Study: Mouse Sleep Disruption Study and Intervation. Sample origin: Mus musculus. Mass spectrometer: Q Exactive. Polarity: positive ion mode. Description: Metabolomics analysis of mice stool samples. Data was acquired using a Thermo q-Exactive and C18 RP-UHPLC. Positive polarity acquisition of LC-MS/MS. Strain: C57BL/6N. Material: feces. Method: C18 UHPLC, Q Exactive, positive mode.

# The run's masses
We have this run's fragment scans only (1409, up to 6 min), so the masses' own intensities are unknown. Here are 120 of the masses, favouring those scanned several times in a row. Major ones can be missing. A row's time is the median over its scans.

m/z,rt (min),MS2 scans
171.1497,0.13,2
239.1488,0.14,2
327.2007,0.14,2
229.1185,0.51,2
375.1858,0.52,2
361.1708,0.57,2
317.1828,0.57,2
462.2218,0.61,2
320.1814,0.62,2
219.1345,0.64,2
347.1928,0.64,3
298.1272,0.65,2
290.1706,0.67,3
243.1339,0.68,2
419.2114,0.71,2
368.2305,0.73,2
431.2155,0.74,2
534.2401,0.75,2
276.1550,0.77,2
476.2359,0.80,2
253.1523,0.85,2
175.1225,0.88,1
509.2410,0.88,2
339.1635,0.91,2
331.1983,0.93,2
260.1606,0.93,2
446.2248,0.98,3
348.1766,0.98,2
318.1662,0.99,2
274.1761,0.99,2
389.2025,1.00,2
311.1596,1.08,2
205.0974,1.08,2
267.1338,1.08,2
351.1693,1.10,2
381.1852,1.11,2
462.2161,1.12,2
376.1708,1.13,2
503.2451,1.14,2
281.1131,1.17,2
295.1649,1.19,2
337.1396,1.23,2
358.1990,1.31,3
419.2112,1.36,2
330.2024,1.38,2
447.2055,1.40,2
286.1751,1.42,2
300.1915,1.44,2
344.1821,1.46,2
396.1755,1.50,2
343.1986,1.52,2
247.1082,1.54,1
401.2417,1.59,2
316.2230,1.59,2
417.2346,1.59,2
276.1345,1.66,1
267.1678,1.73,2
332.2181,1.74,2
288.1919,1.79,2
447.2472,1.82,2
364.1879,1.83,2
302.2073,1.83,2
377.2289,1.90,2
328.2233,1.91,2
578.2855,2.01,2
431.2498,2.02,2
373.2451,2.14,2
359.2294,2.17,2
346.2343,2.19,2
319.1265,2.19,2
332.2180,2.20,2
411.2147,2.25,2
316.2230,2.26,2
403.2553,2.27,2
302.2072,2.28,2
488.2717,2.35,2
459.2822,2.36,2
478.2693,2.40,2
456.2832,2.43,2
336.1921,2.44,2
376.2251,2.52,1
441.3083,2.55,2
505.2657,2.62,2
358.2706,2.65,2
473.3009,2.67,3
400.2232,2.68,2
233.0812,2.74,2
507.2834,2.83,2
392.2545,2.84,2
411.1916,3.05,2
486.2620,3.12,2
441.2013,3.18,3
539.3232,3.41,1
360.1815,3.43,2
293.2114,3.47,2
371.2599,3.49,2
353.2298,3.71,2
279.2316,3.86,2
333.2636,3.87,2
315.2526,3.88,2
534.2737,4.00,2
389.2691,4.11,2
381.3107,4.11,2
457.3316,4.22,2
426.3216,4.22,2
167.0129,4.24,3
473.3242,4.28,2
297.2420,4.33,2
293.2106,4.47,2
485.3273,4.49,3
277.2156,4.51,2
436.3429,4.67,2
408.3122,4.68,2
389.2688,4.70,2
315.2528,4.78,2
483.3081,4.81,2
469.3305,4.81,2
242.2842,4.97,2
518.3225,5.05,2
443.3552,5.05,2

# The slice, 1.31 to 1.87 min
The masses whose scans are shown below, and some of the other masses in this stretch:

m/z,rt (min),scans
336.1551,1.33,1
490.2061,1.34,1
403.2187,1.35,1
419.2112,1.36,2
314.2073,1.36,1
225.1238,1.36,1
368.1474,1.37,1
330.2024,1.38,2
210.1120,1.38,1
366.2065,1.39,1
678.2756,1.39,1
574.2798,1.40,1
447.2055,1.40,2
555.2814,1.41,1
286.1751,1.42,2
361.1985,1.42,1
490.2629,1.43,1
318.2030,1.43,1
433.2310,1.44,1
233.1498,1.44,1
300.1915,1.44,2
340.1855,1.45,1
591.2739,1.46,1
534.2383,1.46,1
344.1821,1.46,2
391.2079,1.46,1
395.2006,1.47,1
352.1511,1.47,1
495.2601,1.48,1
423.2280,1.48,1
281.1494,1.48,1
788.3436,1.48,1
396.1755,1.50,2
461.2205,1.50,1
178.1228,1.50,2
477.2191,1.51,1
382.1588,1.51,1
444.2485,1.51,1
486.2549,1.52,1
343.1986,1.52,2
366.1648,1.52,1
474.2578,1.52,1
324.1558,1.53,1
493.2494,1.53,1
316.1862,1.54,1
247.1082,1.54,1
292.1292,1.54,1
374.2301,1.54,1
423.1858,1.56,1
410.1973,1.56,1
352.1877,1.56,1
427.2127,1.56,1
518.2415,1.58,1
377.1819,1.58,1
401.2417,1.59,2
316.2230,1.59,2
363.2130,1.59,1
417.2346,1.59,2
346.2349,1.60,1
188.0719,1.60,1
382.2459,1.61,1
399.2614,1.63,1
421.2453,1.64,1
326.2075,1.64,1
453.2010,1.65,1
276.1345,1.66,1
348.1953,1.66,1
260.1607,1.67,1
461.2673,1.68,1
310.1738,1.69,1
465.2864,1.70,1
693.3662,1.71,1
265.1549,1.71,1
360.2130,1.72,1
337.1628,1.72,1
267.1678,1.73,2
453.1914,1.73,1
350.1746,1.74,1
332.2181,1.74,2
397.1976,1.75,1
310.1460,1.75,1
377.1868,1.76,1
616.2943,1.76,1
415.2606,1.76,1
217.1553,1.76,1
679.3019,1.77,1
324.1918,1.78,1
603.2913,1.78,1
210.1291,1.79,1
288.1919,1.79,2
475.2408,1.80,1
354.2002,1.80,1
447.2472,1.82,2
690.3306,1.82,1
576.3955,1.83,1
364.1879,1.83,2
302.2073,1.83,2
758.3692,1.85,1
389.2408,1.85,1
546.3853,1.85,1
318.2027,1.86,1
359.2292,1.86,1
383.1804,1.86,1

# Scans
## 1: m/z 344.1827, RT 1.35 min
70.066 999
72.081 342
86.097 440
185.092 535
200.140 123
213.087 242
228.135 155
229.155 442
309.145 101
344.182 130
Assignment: Precursor loses H2O + NH3 to 309.145. [M+H]+ of C15H25N3O6; a weak lead is Asp-Pro-Ile, CCC(C)C(NC(=O)C1CCCN1C(=O)C(N)CC(=O)O)C(=O)O or something close to it.
Structure candidates for C15H25N3O6 [M+H]+, most likely first: Asp-Pro-Ile, CCC(C)C(NC(=O)C1CCCN1C(=O)C(N)CC(=O)O)C(=O)O, p=0.24; Asp-Pro-Leu, CC(C)CC(NC(=O)C1CCCN1C(=O)C(N)CC(=O)O)C(=O)O, p=0.16; other, p=0.60

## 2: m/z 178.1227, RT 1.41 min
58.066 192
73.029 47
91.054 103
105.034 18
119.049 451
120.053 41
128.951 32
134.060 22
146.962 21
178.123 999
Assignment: Precursor loses C3H9N to 119.049. [M]+ of C11H16NO; a weak lead is trimethyl(phenacyl)azanium, C[N+](C)(C)CC(=O)c1ccccc1 or something close to it.
Structure candidates for C11H16NO [M]+, most likely first: trimethyl(phenacyl)azanium, C[N+](C)(C)CC(=O)c1ccccc1, p=0.45; other, p=0.55

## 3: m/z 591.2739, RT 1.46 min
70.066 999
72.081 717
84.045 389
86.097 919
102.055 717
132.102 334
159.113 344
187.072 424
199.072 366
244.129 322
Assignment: Low-mass fragments fit 102.055 C4H8NO2+, 86.097 C5H12N+, 84.045 C4H6NO+, 72.081 C4H10N+, 70.066 C4H8N+.

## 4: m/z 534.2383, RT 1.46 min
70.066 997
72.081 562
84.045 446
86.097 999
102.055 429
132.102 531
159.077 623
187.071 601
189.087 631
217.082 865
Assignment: Ion C21H36N5O11+, likely [M+H]+ of C21H35N5O11; structure open.

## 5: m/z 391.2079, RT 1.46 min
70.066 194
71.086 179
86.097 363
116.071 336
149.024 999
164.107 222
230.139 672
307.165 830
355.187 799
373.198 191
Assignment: Precursor loses H2O to 373.198, 2 H2O to 355.187. Ion C17H31N2O8+, likely [M+H]+ of C17H30N2O8; structure open. A better scan would help confirm this.
Structure candidates for C17H30N2O8 [M+H]+, most likely first: CC(C)CC(NCC(=O)C(O)C(O)C(O)CO)C(=O)N1CCCC1C(=O)O (in silico), p=0.13; other, p=0.87

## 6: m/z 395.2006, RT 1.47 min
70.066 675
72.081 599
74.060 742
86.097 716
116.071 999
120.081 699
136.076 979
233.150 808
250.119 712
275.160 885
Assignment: Precursor loses C6H10O5 to 233.150. Best ion formula, uncertain: C19H28N3O6+. What was isolated is the M+1 isotope of that ion.

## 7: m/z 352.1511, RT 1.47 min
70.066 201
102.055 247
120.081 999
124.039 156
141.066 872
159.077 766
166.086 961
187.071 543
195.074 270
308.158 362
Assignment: [M+H]+ of C16H21N3O6; a weak lead is Gly-Glu-Phe, NCC(=O)NC(CCC(=O)O)C(=O)NC(Cc1ccccc1)C(=O)O or something close to it. Class: Carboxylic acids and derivatives.

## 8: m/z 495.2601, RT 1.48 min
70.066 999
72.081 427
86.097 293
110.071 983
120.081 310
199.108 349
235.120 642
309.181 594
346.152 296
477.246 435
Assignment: Ion C22H35N6O7+, likely [M+H]+ of C22H34N6O7; structure open.
Structure candidates for C22H34N6O7 [M+H]+, most likely first: CCC(C)C(NC(=O)C(CCC(=O)O)NC(=O)C1CCCN1C(=O)C(N)Cc1cnc[nH]1)C(=O)O (in silico), p=0.07; CC(C)CC(NC(=O)C(CCC(=O)O)NC(=O)C1CCCN1C(=O)C(N)Cc1cnc[nH]1)C(=O)O (in silico), p=0.06; other, p=0.87

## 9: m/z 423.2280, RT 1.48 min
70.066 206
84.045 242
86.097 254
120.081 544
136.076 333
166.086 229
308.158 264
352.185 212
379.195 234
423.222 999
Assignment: Low-mass fragments fit 86.097 C5H12N+, 84.045 C4H6NO+, 70.066 C4H8N+.

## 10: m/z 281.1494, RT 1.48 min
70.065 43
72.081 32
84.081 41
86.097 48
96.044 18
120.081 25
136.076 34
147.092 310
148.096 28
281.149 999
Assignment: Best ion formula, uncertain: C14H21N2O4+.

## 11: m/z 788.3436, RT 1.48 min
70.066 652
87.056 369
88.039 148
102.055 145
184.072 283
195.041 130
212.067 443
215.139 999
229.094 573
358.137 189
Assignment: Ion C31H50N9O15+, likely [M+H]+ of C31H49N9O15; structure open.

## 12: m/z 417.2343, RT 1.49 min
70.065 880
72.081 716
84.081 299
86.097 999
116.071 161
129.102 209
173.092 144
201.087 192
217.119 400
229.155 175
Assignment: Ion C18H33N4O7+, likely [M+H]+ of C18H32N4O7; structure open.

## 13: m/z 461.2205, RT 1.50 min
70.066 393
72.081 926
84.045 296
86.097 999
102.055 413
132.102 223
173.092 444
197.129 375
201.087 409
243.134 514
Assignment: Low-mass fragments fit 102.055 C4H8NO2+, 86.097 C5H12N+, 84.045 C4H6NO+, 72.081 C4H10N+, 70.066 C4H8N+.

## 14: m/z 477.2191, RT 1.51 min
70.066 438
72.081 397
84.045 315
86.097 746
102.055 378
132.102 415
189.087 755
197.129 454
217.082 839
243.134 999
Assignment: Best ion formula, uncertain: C19H33N4O10+.

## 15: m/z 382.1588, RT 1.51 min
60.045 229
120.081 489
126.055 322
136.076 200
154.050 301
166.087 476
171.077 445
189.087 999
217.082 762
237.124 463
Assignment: Ion C17H24N3O7+, likely [M+H]+ of C17H23N3O7; structure open.
Structure candidates for C17H23N3O7 [M+H]+, most likely first: Thr-Asp-Phe, CC(O)C(N)C(=O)NC(CC(=O)O)C(=O)NC(Cc1ccccc1)C(=O)O, p=0.13; Asp-Thr-Phe, CC(O)C(NC(=O)C(N)CC(=O)O)C(=O)NC(Cc1ccccc1)C(=O)O, p=0.05; other, p=0.82

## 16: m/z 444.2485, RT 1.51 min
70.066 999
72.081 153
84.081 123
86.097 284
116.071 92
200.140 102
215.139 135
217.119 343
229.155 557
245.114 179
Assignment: Low-mass fragments fit 116.071 C5H10NO2+, 86.097 C5H12N+, 84.081 C5H10N+, 72.081 C4H10N+, 70.066 C4H8N+. Ranked ion formulas (unconfirmed): C24H34N3O5+, score 0.25.

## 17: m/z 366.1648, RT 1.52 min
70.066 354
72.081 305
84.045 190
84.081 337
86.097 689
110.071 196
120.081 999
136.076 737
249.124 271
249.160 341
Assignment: Comes out with scan 1, and together they fit one molecule, C15H25N3O6, as [M+H]+ there and [M+Na]+ here. Going by this scan only: Ion C17H24N3O6+, likely [M+H]+ of C17H23N3O6; structure open.

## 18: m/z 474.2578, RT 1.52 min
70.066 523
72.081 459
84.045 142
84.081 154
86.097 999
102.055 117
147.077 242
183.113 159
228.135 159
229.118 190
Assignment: Best ion formula, uncertain: C20H36N5O8+. A better scan would help confirm this.

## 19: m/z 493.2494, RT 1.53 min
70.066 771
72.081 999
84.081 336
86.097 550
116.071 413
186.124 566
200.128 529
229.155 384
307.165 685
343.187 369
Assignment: Low-mass fragments fit 116.071 C5H10NO2+, 86.097 C5H12N+, 84.081 C5H10N+, 72.081 C4H10N+, 70.066 C4H8N+.

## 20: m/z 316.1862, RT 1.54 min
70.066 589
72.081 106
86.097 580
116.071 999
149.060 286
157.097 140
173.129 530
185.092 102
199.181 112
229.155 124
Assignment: Ion C14H26N3O5+, likely [M+H]+ of C14H25N3O5; structure open.
Structure candidates for C14H25N3O5 [M+H]+, most likely first: Ser-Ile-Pro, CCC(C)C(NC(=O)C(N)CO)C(=O)N1CCCC1C(=O)O, p=0.17; Ser-Leu-Pro, CC(C)CC(NC(=O)C(N)CO)C(=O)N1CCCC1C(=O)O, p=0.05; Ile-Ser-Pro, CCC(C)C(N)C(=O)NC(CO)C(=O)N1CCCC1C(=O)O, p=0.05; other, p=0.73

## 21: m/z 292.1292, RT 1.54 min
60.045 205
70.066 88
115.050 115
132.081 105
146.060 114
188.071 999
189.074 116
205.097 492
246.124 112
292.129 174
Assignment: Precursor loses CH2O2 to 246.124. [M+H]+ of C14H17N3O4; probably NC(CO)C(=O)NC(Cc1c[nH]c2ccccc12)C(=O)O or a near isomer.

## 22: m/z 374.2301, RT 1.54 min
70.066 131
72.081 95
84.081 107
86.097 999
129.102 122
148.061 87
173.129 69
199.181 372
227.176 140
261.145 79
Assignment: [M+H]+ of C17H31N3O6; a weak lead is Ile-Ile-Glu, CCC(C)C(N)C(=O)NC(C(=O)NC(CCC(=O)O)C(=O)O)C(C)CC or something close to it.
Structure candidates for C17H31N3O6 [M+H]+, most likely first: Ile-Ile-Glu, CCC(C)C(N)C(=O)NC(C(=O)NC(CCC(=O)O)C(=O)O)C(C)CC, p=0.16; Leu-Leu-Glu, CC(C)CC(N)C(=O)NC(CC(C)C)C(=O)NC(CCC(=O)O)C(=O)O, p=0.10; Ile-Leu-Glu, CCC(C)C(N)C(=O)NC(CC(C)C)C(=O)NC(CCC(=O)O)C(=O)O, p=0.07; Leu-Ile-Glu, CCC(C)C(NC(=O)C(N)CC(C)C)C(=O)NC(CCC(=O)O)C(=O)O, p=0.05; other, p=0.62

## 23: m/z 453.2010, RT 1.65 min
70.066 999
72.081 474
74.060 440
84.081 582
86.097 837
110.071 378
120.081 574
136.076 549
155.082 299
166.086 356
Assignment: Low-mass fragments fit 86.097 C5H12N+, 84.081 C5H10N+, 74.060 C3H8NO+, 72.081 C4H10N+, 70.066 C4H8N+.

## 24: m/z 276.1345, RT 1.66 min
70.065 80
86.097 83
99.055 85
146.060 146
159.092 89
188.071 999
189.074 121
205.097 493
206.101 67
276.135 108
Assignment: [M+H]+ of C14H17N3O3; probably Alanyl-tryptophan, CC(N)C(=O)NC(Cc1c[nH]c2ccccc12)C(=O)O or a near isomer.

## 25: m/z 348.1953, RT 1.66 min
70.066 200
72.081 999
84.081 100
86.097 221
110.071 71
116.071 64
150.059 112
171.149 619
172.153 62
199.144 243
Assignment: [M+H]+ of C15H29N3O4S; a weak lead is Val-Val-Met, CSCCC(NC(=O)C(NC(=O)C(N)C(C)C)C(C)C)C(=O)O or something close to it.

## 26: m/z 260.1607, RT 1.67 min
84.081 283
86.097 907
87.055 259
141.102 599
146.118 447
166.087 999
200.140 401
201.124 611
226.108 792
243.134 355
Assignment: Ion C11H22N3O4+, likely [M+H]+ of C11H21N3O4; structure open.
Structure candidates for C11H21N3O4 [M+H]+, most likely first: CCC(C)C(NC(=O)C(N)CC(N)=O)C(=O)OC (in silico), p=0.10; other, p=0.90

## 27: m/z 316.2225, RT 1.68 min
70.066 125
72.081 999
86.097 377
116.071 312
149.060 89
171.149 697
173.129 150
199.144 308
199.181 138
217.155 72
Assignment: [M+H]+ of C15H29N3O4; probably CC(C)C(N)C(=O)NC(C(=O)NC(C(=O)O)C(C)C)C(C)C or a near isomer.

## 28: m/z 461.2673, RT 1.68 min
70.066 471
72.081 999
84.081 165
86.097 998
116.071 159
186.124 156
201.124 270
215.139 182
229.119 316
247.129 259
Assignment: Low-mass fragments fit 116.071 C5H10NO2+, 86.097 C5H12N+, 84.081 C5H10N+, 72.081 C4H10N+, 70.066 C4H8N+.

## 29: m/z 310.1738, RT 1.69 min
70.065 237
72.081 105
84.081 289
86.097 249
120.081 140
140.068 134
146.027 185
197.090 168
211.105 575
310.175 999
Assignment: Ion C13H25N3NaO4+, likely [M+Na]+ of C13H25N3O4; structure open.
Structure candidates for C13H25N3O4 [M+Na]+, most likely first: Gly-Ile-Val, CCC(C)C(NC(=O)CN)C(=O)NC(C(=O)O)C(C)C, p=0.12; Gly-Leu-Val, CC(C)CC(NC(=O)CN)C(=O)NC(C(=O)O)C(C)C, p=0.04; Ile-Gly-Val, CCC(C)C(N)C(=O)NCC(=O)NC(C(=O)O)C(C)C, p=0.03; other, p=0.81

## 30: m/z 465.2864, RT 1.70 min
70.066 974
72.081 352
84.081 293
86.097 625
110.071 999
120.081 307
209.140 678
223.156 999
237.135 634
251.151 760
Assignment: Low-mass fragments fit 86.097 C5H12N+, 84.081 C5H10N+, 72.081 C4H10N+, 70.066 C4H8N+. Ranked ion formulas (unconfirmed): C27H37N4O3+, score 0.15.

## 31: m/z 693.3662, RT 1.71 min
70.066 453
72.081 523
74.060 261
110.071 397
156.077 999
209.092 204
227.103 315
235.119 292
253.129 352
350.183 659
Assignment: Low-mass fragments fit 74.060 C3H8NO+, 72.081 C4H10N+, 70.066 C4H8N+.

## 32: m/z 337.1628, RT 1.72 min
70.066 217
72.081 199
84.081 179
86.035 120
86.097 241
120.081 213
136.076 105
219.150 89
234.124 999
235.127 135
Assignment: Reads as metal adduct ion.

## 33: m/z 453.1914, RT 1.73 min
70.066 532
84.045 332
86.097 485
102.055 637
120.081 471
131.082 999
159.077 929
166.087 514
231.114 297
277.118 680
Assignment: Low-mass fragments fit 102.055 C4H8NO2+, 86.097 C5H12N+, 84.045 C4H6NO+, 70.066 C4H8N+.

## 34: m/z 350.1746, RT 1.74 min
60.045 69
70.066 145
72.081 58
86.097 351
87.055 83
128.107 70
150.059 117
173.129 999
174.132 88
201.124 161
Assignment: Ion C14H28N3O5S+, likely [M+H]+ of C14H27N3O5S; structure open.

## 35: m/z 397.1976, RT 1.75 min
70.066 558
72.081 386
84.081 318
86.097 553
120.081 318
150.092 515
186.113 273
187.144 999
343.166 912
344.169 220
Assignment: Precursor loses 3 H2O to 343.166. Ion C19H29N2O7+, likely [M+H]+ of C19H28N2O7; structure open. A better scan would help confirm this.

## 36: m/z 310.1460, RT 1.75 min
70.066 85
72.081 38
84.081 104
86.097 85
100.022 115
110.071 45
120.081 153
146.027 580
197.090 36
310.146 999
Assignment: Low-mass fragments fit 86.097 C5H12N+, 84.081 C5H10N+, 72.081 C4H10N+, 70.066 C4H8N+. Ranked ion formulas (unconfirmed): C16H24NO3S+, score 0.44.

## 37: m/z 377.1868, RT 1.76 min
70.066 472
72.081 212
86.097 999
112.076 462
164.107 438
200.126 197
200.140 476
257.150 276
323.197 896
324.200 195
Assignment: [M+H]+ of C15H28N4O5S; a weak lead is Asn-Met-Ile, CCC(C)C(NC(=O)C(CCSC)NC(=O)C(N)CC(N)=O)C(=O)O or something close to it.

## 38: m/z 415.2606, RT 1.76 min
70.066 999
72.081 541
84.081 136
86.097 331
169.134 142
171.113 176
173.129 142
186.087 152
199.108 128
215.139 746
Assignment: Low-mass fragments fit 86.097 C5H12N+, 84.081 C5H10N+, 72.081 C4H10N+, 70.066 C4H8N+. Ranked ion formulas (unconfirmed): C24H35N2O4+, score 0.09.

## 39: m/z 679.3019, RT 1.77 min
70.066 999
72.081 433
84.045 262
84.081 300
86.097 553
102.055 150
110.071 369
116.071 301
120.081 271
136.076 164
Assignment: Ion C27H44N8NaO11+, likely [M+Na]+ of C27H44N8O11; structure open. Another ion of the same compound would help confirm this.

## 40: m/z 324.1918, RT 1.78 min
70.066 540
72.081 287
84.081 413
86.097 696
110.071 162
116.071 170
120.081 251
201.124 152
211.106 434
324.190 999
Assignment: Ion C14H27N3NaO4+, likely [M+Na]+ of C14H27N3O4; structure open.

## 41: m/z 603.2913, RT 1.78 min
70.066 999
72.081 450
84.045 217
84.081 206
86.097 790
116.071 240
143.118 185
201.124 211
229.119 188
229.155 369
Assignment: Low-mass fragments fit 116.071 C5H10NO2+, 86.097 C5H12N+, 84.045 C4H6NO+, 72.081 C4H10N+, 70.066 C4H8N+.

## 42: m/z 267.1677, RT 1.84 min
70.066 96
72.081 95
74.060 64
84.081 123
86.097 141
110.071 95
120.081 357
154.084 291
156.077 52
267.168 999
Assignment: Ion C12H24N2NaO3+, likely [M+Na]+ of C12H24N2O3; structure open. Class: Carboxylic acids and derivatives.
Structure candidates for C12H24N2O3 [M+Na]+, most likely first: Isoleucylisoleucine, CCC(C)C(N)C(=O)NC(C(=O)O)C(C)CC, p=0.06; H-Ile-Leu-OH, CCC(C)C(N)C(=O)NC(CC(C)C)C(=O)O, p=0.04; Leucylleucine, CC(C)CC(N)C(=O)NC(CC(C)C)C(=O)O, p=0.04; other, p=0.86

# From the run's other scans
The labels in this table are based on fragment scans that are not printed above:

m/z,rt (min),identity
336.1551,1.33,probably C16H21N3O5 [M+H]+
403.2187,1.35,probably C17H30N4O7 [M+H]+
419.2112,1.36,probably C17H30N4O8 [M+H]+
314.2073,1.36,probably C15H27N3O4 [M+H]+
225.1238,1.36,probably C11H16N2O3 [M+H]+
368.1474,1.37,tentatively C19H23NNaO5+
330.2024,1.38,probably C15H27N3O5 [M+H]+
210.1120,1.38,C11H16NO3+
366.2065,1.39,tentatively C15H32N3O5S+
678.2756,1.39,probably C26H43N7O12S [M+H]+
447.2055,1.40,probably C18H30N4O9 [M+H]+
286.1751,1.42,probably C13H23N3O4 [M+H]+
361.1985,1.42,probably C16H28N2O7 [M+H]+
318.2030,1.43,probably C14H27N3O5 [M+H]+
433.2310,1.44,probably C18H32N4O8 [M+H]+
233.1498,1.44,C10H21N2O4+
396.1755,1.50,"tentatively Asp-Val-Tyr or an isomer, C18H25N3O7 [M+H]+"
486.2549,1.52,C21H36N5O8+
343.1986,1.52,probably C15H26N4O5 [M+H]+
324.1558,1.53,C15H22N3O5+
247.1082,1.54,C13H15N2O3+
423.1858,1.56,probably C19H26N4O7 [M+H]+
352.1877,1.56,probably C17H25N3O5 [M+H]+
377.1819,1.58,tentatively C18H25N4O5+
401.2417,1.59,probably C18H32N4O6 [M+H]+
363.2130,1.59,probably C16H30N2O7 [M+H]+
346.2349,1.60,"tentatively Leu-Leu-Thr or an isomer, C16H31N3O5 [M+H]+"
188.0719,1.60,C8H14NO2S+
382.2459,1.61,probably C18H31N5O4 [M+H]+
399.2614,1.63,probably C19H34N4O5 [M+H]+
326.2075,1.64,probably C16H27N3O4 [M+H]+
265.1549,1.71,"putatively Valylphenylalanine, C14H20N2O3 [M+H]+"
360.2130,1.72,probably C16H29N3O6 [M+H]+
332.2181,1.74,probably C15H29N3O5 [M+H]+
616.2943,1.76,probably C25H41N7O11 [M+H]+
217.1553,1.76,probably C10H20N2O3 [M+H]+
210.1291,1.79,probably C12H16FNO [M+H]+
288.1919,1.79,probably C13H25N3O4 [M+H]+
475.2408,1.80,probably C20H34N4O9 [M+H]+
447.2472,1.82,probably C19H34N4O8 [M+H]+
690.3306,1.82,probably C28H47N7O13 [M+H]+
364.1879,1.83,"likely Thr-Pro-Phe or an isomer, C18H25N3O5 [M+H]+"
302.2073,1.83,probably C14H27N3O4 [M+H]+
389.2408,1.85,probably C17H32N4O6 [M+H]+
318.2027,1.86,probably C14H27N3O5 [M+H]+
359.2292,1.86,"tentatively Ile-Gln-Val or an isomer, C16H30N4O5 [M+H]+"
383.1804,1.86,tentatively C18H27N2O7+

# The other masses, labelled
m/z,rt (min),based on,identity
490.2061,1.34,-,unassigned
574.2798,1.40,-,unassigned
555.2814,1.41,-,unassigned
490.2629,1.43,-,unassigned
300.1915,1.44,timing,probably [M+H-H2O]+ of the molecule that gives 318.2030 (C14H27N3O5)
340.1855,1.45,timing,probably [M+Na]+ of the molecule that gives 318.2030 (C14H27N3O5)
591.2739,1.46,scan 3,unassigned
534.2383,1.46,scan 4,probably C21H35N5O11 [M+H]+
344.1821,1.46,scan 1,"tentatively Asp-Pro-Ile or an isomer, C15H25N3O6 [M+H]+"
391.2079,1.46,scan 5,probably C17H30N2O8 [M+H]+
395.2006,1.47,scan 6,perhaps an isotope peak of C19H28N3O6+
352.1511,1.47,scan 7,"tentatively Gly-Glu-Phe or an isomer, C16H21N3O6 [M+H]+"
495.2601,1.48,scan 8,probably C22H34N6O7 [M+H]+
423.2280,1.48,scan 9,unassigned
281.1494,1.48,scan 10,tentatively C14H21N2O4+
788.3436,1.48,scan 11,probably C31H49N9O15 [M+H]+
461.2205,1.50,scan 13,unassigned
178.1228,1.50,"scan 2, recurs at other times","tentatively trimethyl(phenacyl)azanium or an isomer, C11H16NO [M]+ (perhaps background, or a peak's tail)"
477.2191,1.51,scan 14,tentatively C19H33N4O10+
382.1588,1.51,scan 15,probably C17H23N3O7 [M+H]+
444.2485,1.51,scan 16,unassigned
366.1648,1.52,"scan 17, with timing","probably C17H23N3O6 [M+H]+, though it may just be [M+Na]+ of the molecule that gives 344.1821 (tentatively Asp-Pro-Ile or an isomer)"
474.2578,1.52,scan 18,tentatively C20H36N5O8+
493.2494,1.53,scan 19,unassigned
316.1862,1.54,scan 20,probably C14H25N3O5 [M+H]+
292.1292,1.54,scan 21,"likely NC(CO)C(=O)NC(Cc1c[nH]c2ccccc12)C(=O)O or an isomer, C14H17N3O4 [M+H]+"
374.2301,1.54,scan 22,"tentatively Ile-Ile-Glu or an isomer, C17H31N3O6 [M+H]+"
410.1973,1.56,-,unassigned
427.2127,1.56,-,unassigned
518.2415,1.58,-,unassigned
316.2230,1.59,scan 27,"likely CC(C)C(N)C(=O)NC(C(=O)NC(C(=O)O)C(C)C)C(C)C or an isomer, C15H29N3O4 [M+H]+"
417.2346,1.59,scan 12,probably C18H32N4O7 [M+H]+
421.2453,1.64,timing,probably [M+Na]+ of the molecule that gives 399.2614 (C19H34N4O5)
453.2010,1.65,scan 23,unassigned
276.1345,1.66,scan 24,"likely Alanyl-tryptophan or an isomer, C14H17N3O3 [M+H]+"
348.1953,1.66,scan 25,"tentatively Val-Val-Met or an isomer, C15H29N3O4S [M+H]+"
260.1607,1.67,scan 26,probably C11H21N3O4 [M+H]+
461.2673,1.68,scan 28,unassigned
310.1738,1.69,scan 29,probably C13H25N3O4 [M+Na]+
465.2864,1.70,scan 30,unassigned
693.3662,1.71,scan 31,unassigned
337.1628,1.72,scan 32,probably a metal adduct ion
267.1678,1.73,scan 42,probably C12H24N2O3 [M+Na]+
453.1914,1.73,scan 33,unassigned
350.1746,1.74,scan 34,probably C14H27N3O5S [M+H]+
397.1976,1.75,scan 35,probably C19H28N2O7 [M+H]+
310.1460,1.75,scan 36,unassigned
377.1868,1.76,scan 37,"tentatively Asn-Met-Ile or an isomer, C15H28N4O5S [M+H]+"
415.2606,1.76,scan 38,unassigned
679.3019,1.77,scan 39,probably C27H44N8O11 [M+Na]+
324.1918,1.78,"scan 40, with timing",probably [M+Na]+ of the molecule that gives 302.2073 (C14H27N3O4)
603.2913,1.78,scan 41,unassigned
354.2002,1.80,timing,probably [M+Na]+ of the molecule that gives 332.2181 (C15H29N3O5)
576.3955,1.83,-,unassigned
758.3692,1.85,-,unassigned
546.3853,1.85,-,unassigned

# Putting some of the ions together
- At 1.43 min, 3 masses probably come from one molecule, C14H27N3O5: 318.2030 [M+H]+, 340.1855 [M+Na]+ and 300.1915 [M+H-H2O]+.
- At 1.63 min, 2 masses probably come from one molecule, C19H34N4O5: 399.2614 [M+H]+ and 421.2453 [M+Na]+.
- At 1.74 min, 2 masses probably come from one molecule, C15H29N3O5: 332.2181 [M+H]+ and 354.2002 [M+Na]+.
- At 1.83 min, 2 masses probably come from one molecule, C14H27N3O4: 302.2073 [M+H]+ and 324.1918 [M+Na]+.